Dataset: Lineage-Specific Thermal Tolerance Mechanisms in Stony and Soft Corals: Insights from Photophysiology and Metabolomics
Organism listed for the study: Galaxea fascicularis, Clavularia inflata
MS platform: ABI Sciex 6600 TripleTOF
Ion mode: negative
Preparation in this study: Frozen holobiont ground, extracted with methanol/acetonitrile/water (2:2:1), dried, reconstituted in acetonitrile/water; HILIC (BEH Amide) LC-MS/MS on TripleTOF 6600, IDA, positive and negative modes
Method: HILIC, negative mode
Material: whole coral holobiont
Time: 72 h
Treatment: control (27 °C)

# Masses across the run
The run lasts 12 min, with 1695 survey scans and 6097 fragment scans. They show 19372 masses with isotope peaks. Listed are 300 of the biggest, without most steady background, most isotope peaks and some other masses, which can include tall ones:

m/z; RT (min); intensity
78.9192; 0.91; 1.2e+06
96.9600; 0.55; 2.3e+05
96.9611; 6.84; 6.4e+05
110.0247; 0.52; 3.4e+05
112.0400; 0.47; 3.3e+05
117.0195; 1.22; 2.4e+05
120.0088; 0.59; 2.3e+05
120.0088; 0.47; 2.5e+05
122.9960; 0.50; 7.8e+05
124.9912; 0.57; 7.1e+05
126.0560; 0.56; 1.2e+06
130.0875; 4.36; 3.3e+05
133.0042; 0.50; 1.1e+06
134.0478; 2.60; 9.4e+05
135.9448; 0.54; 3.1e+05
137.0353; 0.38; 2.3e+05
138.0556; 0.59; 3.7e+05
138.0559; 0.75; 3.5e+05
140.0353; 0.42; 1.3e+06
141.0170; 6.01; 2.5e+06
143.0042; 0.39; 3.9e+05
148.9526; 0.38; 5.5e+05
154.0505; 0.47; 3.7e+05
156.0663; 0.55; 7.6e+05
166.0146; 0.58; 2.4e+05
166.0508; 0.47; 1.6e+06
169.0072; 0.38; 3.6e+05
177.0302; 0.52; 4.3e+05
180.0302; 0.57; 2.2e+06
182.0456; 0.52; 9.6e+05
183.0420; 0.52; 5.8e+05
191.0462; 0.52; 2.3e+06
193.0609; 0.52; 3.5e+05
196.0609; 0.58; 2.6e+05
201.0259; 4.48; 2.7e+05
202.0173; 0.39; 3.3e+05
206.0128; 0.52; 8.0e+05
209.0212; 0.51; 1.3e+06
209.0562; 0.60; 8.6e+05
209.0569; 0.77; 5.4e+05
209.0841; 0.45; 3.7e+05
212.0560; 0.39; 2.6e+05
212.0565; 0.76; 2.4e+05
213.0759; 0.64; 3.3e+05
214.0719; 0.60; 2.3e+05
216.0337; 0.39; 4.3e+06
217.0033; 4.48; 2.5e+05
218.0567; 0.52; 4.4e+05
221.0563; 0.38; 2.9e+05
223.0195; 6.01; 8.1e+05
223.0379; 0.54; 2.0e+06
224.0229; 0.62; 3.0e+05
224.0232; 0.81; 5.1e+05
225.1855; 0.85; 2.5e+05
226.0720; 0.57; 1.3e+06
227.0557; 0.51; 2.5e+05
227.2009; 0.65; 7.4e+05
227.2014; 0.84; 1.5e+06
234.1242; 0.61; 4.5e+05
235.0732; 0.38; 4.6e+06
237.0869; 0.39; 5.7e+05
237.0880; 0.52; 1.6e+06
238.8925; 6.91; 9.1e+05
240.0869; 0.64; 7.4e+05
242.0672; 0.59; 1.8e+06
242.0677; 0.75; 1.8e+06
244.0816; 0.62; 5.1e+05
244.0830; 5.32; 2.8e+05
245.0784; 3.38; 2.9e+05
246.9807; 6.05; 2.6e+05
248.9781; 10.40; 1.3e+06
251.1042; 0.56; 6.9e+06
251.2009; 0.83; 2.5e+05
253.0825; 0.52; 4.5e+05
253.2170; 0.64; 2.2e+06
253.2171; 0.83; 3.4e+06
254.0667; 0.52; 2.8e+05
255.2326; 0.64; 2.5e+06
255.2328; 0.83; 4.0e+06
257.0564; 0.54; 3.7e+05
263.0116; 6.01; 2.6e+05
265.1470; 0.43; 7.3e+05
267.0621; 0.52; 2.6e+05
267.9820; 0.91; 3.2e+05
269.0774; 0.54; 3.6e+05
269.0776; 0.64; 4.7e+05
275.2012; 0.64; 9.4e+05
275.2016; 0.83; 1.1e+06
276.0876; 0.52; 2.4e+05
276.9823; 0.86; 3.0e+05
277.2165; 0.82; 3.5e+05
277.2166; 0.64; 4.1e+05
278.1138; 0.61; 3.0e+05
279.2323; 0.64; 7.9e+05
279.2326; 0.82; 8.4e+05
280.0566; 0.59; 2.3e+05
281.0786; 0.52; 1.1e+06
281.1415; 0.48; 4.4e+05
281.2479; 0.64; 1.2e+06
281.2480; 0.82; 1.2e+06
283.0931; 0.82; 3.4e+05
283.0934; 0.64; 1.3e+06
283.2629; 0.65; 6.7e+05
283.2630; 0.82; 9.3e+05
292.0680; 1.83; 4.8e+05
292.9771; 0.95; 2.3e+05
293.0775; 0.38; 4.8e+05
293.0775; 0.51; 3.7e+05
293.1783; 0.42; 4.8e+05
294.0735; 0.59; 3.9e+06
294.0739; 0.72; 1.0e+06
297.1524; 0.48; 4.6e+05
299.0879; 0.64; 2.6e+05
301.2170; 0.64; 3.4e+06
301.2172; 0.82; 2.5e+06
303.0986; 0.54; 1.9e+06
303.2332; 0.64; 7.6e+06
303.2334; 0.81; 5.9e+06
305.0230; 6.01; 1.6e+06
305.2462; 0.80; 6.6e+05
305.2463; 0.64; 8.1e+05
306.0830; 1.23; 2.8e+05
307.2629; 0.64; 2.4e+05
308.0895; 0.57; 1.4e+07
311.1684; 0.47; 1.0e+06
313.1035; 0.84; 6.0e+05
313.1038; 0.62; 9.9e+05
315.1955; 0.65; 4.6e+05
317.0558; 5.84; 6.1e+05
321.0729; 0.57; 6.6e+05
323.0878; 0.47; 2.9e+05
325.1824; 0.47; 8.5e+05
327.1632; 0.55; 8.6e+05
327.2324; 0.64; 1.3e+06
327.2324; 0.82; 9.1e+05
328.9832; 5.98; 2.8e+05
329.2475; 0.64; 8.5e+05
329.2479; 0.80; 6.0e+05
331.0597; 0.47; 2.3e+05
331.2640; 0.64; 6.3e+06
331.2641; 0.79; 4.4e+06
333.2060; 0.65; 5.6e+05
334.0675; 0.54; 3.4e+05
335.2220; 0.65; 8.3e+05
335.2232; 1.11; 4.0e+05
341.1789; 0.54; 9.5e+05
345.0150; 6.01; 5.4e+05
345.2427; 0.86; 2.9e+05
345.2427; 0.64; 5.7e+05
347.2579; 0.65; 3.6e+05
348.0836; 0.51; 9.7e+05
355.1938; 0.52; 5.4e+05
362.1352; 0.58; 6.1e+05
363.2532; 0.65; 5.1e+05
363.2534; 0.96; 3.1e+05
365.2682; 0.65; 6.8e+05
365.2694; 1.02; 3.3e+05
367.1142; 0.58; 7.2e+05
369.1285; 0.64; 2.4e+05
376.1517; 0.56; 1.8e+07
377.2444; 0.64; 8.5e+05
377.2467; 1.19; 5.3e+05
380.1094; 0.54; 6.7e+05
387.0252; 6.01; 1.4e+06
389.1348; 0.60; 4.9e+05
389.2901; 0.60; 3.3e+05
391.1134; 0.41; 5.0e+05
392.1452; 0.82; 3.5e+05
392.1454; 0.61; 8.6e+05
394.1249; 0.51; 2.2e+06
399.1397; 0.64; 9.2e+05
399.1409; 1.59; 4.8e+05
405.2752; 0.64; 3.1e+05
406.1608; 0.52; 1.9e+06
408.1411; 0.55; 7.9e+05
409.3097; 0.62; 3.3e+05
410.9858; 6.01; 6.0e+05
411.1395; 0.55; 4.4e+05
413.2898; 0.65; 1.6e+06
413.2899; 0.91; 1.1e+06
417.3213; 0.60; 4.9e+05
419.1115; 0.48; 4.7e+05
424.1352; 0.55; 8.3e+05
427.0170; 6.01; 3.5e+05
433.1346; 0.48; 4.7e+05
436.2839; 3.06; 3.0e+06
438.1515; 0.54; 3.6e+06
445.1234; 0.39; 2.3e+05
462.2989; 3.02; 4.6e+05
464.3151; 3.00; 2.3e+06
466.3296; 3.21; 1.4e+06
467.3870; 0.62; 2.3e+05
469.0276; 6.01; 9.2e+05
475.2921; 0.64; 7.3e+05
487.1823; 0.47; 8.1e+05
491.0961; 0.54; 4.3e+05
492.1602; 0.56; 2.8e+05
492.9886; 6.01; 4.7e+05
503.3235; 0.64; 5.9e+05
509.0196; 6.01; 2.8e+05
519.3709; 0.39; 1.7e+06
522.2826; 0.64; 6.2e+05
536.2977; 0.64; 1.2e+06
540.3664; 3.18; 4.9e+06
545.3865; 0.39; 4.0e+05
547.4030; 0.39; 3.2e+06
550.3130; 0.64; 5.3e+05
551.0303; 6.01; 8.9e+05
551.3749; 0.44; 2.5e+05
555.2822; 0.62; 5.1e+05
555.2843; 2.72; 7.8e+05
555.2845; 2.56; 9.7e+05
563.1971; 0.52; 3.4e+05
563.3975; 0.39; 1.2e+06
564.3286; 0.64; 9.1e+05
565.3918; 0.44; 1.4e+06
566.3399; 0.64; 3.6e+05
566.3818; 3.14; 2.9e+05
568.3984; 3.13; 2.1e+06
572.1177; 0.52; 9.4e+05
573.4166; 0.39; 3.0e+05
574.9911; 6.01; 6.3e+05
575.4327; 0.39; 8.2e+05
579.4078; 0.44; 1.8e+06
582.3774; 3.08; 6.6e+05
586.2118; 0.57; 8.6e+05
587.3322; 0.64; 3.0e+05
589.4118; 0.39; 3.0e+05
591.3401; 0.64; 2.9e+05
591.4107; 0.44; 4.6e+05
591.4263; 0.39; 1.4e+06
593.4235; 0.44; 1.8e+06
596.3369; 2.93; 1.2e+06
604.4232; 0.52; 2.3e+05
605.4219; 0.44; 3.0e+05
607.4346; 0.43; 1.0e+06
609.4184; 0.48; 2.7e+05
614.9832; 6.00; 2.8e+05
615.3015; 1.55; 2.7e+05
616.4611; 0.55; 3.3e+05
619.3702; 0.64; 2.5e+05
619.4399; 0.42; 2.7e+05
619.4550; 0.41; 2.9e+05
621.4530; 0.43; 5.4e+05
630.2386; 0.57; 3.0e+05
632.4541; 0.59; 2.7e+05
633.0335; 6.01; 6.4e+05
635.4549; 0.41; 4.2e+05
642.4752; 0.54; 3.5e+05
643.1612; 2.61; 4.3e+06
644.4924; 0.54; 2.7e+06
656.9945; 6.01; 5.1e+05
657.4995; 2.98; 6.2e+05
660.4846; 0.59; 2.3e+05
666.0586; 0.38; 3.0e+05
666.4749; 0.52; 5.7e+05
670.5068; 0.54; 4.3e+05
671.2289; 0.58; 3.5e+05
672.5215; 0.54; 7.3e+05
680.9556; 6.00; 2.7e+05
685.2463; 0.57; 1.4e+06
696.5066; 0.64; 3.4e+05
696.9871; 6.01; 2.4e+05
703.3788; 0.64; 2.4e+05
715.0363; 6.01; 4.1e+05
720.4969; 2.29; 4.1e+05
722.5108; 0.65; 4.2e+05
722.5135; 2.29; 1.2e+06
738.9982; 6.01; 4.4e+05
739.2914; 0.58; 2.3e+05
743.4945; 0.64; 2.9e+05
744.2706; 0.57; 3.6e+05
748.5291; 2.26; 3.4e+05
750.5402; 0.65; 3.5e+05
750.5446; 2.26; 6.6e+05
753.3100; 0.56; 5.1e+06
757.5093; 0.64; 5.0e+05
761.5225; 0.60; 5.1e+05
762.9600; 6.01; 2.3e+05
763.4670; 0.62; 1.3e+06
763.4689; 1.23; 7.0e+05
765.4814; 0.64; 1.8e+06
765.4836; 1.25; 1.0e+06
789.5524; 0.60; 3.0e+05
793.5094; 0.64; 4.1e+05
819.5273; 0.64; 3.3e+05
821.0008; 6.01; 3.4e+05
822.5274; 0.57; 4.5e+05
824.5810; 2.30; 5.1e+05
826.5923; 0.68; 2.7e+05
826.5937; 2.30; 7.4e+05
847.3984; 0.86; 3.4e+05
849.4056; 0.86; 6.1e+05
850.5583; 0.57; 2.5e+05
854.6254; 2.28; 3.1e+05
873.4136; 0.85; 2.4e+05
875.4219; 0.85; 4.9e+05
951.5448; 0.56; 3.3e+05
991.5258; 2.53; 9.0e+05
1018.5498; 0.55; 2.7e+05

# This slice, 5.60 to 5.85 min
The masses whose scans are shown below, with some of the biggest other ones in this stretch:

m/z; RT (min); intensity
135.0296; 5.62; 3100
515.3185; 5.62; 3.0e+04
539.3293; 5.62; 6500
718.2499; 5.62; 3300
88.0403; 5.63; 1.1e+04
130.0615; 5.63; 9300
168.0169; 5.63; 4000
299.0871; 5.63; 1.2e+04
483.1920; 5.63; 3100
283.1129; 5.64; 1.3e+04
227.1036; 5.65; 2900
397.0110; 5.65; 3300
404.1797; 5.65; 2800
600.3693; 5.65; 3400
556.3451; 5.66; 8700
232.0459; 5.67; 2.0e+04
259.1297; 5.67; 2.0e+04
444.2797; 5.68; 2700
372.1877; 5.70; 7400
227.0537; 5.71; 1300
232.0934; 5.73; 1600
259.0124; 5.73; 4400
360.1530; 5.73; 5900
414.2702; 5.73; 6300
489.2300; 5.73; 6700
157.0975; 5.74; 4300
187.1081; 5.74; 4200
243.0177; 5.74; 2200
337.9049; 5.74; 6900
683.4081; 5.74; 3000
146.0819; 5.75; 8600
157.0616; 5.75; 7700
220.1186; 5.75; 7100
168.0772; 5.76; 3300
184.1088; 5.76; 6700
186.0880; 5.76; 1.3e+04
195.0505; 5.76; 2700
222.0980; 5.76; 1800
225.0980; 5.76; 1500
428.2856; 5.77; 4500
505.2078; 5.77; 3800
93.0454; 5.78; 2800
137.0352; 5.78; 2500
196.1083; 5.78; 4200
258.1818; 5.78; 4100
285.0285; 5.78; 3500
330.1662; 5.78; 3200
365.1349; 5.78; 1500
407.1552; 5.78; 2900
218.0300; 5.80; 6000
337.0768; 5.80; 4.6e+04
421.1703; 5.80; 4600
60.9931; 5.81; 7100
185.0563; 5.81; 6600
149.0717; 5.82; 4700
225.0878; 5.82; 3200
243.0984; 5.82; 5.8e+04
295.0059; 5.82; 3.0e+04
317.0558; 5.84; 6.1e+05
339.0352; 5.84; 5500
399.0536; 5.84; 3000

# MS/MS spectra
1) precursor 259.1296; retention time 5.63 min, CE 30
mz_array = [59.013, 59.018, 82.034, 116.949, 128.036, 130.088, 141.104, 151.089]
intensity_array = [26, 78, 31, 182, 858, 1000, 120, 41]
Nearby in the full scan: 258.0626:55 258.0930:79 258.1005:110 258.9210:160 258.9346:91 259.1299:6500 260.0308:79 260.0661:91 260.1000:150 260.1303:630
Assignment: Composition C11H19N2O5-; not identified further. Likely class: Carboxylic acids and derivatives.
Fragment ions:
- m/z 128.036 C5H6NO3-
- m/z 130.088 C6H12NO2-
- m/z 141.104 C7H13N2O-
- m/z 151.089 C8H11N2O-

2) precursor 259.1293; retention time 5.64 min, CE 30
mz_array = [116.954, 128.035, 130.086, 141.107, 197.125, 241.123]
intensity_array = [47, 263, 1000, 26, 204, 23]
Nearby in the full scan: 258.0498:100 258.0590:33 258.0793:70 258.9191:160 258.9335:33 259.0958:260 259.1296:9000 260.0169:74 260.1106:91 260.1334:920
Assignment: Composition C11H19N2O5-; not identified further. This scan alone may not settle the call.
Fragment ions:
- m/z 128.035 C5H6NO3-
- m/z 130.086 C6H12NO2-

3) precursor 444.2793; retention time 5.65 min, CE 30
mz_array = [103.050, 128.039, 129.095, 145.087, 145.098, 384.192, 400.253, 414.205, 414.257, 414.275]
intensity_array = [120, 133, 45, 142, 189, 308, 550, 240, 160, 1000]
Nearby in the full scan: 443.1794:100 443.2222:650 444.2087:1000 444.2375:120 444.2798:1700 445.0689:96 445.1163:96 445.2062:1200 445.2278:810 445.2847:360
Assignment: Best ion formula, uncertain: C20H38N5O6-. This scan alone may not settle the call.
Fragment ions:
- m/z 103.050 C3H7N2O2-
- m/z 145.087 C7H13O3-
- m/z 145.098 C6H13N2O2-
- m/z 400.253 C18H34N5O5-
- m/z 414.275 C19H36N5O5-

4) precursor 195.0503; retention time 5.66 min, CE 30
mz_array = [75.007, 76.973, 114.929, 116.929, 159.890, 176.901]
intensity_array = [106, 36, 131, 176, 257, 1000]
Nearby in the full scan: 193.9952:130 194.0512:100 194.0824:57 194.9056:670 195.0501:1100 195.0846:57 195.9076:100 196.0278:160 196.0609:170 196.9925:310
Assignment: Composition C6H11O7-; not identified further. This scan alone may not settle the call. Much of the strong signal is not assigned to this ion.

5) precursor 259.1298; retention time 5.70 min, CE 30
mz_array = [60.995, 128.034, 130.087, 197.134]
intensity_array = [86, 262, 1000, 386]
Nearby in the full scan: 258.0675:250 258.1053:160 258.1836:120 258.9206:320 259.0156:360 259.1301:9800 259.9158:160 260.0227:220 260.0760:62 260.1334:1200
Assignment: Composition C11H19N2O5-; not identified further.
Fragment ions:
- m/z 60.995 CHO3-
- m/z 128.034 C5H6NO3-
- m/z 130.087 C6H12NO2-

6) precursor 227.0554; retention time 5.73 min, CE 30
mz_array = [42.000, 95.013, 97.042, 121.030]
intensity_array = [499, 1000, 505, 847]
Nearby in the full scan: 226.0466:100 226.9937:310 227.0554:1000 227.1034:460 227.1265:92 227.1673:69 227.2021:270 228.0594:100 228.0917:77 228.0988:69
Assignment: Best ion formula, uncertain: C10H11O6-. The spectrum may be mixed.
Fragment ions:
- m/z 95.013 C5H3O2-
- m/z 121.030 C7H5O2-

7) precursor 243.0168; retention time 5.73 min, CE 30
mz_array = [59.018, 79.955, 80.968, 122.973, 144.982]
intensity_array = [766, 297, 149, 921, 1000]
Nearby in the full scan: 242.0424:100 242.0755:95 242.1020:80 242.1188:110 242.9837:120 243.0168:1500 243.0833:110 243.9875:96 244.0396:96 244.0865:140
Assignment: Best ion formula, uncertain: C6H11O8S-. Much of the strong signal is not assigned to this ion.

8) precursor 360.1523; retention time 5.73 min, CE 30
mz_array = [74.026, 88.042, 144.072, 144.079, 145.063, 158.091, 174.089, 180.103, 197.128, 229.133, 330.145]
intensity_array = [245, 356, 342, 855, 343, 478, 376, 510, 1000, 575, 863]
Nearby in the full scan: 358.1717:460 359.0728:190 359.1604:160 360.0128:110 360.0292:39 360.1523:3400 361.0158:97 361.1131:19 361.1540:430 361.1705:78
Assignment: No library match. No formula scored well. Neutral losses: CH2O to 330.145. By mass alone: 74.026 C2H4NO2-. Commonly read as 74.026 (glycinate), though other structures fit.

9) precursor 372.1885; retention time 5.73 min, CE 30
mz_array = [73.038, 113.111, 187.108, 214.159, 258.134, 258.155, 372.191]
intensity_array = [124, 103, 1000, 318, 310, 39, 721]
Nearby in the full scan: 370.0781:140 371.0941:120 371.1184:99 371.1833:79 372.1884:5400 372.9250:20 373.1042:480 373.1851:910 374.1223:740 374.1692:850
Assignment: Best ion formula, uncertain: C15H26N5O6-.
Fragment ions:
- m/z 187.108 C8H15N2O3-
- m/z 372.191 C15H26N5O6- (precursor)

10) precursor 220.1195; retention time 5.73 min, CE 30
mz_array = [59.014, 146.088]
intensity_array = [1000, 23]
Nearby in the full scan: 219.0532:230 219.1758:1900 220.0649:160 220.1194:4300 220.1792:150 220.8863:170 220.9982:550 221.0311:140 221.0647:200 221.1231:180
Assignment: C9H18NO5-; most likely C9H19NO5 as [M-H]-. No structure assigned. This scan alone may not settle the call.
Fragment ions:
- m/z 59.014 C2H3O2-

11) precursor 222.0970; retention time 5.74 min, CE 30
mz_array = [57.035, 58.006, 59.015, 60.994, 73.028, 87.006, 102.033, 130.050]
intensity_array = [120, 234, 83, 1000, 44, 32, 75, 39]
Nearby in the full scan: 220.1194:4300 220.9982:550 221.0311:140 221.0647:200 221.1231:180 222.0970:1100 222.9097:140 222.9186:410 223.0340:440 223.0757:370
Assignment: Best ion formula, uncertain: C8H16NO6-.
Fragment ions:
- m/z 57.035 C3H5O-
- m/z 59.015 C2H3O2-
- m/z 60.994 CHO3-
- m/z 73.028 C3H5O2-

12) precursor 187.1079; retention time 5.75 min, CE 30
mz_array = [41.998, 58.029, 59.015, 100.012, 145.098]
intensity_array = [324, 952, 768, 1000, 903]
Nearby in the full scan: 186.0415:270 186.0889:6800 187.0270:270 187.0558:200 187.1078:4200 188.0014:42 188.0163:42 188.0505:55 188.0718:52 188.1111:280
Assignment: Composition C8H15N2O3-; not identified further. Likely class: Carboxylic acids and derivatives.
Fragment ions:
- m/z 41.998 CNO-
- m/z 58.029 C2H4NO-
- m/z 59.015 C2H3O2-
- m/z 145.098 C6H13N2O2-

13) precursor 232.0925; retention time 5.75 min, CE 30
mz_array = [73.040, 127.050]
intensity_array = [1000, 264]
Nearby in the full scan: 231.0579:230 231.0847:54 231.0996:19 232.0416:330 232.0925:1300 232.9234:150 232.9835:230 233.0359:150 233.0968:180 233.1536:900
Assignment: Best ion formula, uncertain: C8H14N3O5-. This scan alone may not settle the call.
Fragment ions:
- m/z 73.040 C2H5N2O-
- m/z 127.050 C5H7N2O2-

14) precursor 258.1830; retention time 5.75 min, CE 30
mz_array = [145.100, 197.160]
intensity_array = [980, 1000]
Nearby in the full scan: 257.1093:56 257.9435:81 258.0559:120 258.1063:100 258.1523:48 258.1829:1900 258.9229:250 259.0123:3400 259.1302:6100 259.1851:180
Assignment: Best ion formula, uncertain: C12H24N3O3-. This scan alone may not settle the call. Much of the strong signal is not assigned to this ion.

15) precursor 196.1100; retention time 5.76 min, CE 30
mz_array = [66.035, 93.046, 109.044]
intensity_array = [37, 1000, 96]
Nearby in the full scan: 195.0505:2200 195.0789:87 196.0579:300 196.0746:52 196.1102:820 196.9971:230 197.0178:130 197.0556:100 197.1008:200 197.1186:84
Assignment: C9H14N3O2-; most likely C9H15N3O2 as [M-H]-. No structure assigned.
Possible structures for C9H15N3O2 [M-H]- (probability):
- Hercynine, C[N+](C)(C)C(Cc1cnc[nH]1)C(=O)[O-]: 0.45
- 3-(1H-imidazol-5-yl)-2-(propylamino)propanoic acid, CCCNC(Cc1cnc[nH]1)C(=O)O: 0.03
- other: 0.52
Fragment ions:
- m/z 93.046 C5H5N2-

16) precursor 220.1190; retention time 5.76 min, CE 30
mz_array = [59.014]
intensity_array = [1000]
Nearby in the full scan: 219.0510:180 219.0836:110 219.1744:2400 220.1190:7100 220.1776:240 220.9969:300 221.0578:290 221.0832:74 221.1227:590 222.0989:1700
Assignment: C9H18NO5-; most likely C9H19NO5 as [M-H]-. No structure assigned. This scan alone may not settle the call.
Fragment ions:
- m/z 59.014 C2H3O2-

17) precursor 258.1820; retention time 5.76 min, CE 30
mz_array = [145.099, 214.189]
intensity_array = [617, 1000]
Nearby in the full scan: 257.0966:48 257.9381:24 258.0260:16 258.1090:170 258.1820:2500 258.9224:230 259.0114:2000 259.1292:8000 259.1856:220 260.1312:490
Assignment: Composition C12H24N3O3-; not identified further. This scan alone may not settle the call.

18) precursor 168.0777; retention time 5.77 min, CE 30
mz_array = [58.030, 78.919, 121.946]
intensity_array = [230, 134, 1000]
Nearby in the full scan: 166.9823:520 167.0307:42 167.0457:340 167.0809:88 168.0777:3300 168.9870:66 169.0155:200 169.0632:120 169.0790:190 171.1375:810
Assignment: Composition C7H10N3O2-; not identified further. Another ion of the same compound would help confirm this. Much of the strong signal is not assigned to this ion.

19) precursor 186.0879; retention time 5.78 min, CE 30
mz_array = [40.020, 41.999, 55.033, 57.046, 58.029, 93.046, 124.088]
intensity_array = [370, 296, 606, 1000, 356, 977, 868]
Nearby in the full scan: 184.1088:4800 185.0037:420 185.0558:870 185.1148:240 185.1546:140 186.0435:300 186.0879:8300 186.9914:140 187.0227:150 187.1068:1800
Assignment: C7H12N3O3-; most likely C7H13N3O3 as [M-H]-. No structure assigned. Likely class: Carboxylic acids and derivatives.
Fragment ions:
- m/z 40.020 C2H2N-
- m/z 41.999 CNO-
- m/z 57.046 C2H5N2-
- m/z 58.029 C2H4NO-
- m/z 93.046 C5H5N2-
- m/z 124.088 C6H10N3-

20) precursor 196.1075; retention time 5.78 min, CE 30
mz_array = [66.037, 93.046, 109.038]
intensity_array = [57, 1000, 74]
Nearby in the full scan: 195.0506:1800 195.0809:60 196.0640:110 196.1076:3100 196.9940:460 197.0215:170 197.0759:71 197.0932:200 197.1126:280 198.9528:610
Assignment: C9H14N3O2-; most likely C9H15N3O2 as [M-H]-. No structure assigned.
Possible structures for C9H15N3O2 [M-H]- (probability):
- Hercynine, C[N+](C)(C)C(Cc1cnc[nH]1)C(=O)[O-]: 0.45
- 3-(1H-imidazol-5-yl)-2-(propylamino)propanoic acid, CCCNC(Cc1cnc[nH]1)C(=O)O: 0.03
- other: 0.52
Fragment ions:
- m/z 93.046 C5H5N2-

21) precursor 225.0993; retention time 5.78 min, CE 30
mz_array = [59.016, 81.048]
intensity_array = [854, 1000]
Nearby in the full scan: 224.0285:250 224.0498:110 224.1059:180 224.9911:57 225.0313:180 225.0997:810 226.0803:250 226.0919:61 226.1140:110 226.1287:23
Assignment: C9H13N4O3-; most likely C9H14N4O3 as [M-H]-. No structure assigned. This scan alone may not settle the call.
Possible structures for C9H14N4O3 [M-H]- (probability):
- Carnosine, NCCC(=O)NC(Cc1cnc[nH]1)C(=O)O: 0.30
- Alanylhistidine, CC(N)C(=O)NC(Cc1cnc[nH]1)C(=O)O: 0.04
- other: 0.66
Fragment ions:
- m/z 81.048 C4H5N2-

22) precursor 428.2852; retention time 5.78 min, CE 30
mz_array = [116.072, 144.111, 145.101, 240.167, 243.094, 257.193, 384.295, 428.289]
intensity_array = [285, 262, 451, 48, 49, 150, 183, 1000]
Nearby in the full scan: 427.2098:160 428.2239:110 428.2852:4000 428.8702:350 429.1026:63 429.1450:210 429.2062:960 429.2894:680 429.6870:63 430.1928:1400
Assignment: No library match. No formula scored well. Neutral losses: CO2 to 384.295. By mass alone: 116.072 C5H10NO2-.

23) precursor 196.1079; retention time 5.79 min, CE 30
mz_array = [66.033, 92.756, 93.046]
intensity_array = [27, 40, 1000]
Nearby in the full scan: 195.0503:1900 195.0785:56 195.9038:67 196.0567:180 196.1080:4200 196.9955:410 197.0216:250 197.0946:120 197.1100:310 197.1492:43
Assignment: C9H14N3O2-; most likely C9H15N3O2 as [M-H]-. No structure assigned. Likely class: Carboxylic acids and derivatives.
Possible structures for C9H15N3O2 [M-H]- (probability):
- Hercynine, C[N+](C)(C)C(Cc1cnc[nH]1)C(=O)[O-]: 0.45
- 3-(1H-imidazol-5-yl)-2-(propylamino)propanoic acid, CCCNC(Cc1cnc[nH]1)C(=O)O: 0.03
- other: 0.52
Fragment ions:
- m/z 93.046 C5H5N2-

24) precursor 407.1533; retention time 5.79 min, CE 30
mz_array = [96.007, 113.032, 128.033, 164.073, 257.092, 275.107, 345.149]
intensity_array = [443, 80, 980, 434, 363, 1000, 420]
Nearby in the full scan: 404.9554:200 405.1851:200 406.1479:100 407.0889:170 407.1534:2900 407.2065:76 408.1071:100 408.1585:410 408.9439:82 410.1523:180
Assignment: Composition C18H23N4O7-; not identified further. This scan alone may not settle the call.
Fragment ions:
- m/z 164.073 C9H10NO2-

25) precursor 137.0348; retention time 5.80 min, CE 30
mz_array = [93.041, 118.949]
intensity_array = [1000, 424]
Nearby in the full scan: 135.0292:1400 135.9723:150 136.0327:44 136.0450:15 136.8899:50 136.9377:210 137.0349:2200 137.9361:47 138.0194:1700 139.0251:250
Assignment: Composition C6H5N2O2-; not identified further. Possibly formed in the source.

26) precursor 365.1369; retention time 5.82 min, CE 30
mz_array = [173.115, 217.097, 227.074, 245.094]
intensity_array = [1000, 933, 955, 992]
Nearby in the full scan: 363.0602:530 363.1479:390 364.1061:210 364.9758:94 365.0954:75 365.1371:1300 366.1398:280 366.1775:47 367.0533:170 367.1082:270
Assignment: Composition C17H21N2O7-; not identified further. This scan alone may not settle the call.
Fragment ions:
- m/z 217.097 C12H13N2O2-
- m/z 227.074 C14H11O3-
- m/z 245.094 C13H13N2O3-

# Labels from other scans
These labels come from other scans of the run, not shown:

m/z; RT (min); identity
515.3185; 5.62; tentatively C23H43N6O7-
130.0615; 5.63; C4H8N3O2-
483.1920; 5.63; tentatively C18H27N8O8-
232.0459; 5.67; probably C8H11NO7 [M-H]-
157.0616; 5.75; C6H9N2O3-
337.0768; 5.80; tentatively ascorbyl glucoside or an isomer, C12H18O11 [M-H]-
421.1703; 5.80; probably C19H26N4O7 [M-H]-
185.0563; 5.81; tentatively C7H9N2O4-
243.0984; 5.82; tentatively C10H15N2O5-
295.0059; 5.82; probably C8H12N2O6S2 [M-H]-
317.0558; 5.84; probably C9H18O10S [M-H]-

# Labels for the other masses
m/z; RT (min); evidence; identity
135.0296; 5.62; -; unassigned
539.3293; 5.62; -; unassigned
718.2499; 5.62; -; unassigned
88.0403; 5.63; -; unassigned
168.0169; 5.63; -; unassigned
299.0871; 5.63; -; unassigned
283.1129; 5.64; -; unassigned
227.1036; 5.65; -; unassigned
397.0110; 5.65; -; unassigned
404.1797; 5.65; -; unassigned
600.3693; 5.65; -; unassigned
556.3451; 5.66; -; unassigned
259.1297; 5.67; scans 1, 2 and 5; C11H19N2O5-
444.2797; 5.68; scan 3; tentatively C20H38N5O6-
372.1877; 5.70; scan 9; tentatively C15H26N5O6-
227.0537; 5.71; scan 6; tentatively C10H11O6- (the spectrum may be mixed)
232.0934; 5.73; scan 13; tentatively C8H14N3O5-
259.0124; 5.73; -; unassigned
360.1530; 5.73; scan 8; unassigned
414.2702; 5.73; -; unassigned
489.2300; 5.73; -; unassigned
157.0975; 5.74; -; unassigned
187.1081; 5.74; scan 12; C8H15N2O3-
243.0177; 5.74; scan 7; tentatively C6H11O8S- (the spectrum may be mixed)
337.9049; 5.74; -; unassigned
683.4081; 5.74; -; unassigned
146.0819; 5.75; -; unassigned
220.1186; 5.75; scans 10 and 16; probably C9H19NO5 [M-H]-
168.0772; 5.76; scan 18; probably C7H10N3O2- (the spectrum may be mixed)
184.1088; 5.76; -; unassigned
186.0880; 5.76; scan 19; probably C7H13N3O3 [M-H]-
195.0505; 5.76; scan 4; probably C6H11O7- (the spectrum may be mixed)
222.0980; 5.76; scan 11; tentatively C8H16NO6-
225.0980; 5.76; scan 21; probably C9H14N4O3 [M-H]-
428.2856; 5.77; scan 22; unassigned
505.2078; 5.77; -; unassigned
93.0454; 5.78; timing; probably an in-source fragment of the molecule that gives 186.0880 (C7H13N3O3)
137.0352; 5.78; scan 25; probably C6H5N2O2-
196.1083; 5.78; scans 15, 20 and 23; probably C9H15N3O2 [M-H]-
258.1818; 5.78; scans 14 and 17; tentatively C12H24N3O3- (the spectrum may be mixed)
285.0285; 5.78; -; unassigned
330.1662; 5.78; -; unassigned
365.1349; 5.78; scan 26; probably C17H21N2O7-
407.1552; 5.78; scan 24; probably C18H23N4O7-
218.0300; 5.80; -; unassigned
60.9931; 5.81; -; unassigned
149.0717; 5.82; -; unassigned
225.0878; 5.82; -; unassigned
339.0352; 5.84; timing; probably [M+Na-2H]- of the molecule that gives 317.0558 (C9H18O10S)
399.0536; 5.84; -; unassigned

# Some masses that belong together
- At 5.76 min, 2 masses probably come from one molecule, C7H13N3O3: 186.0880 [M-H]- and 93.0454 fragment.
- At 5.84 min, 2 masses probably come from one molecule, C9H18O10S: 317.0558 [M-H]- and 339.0352 [M+Na-2H]-.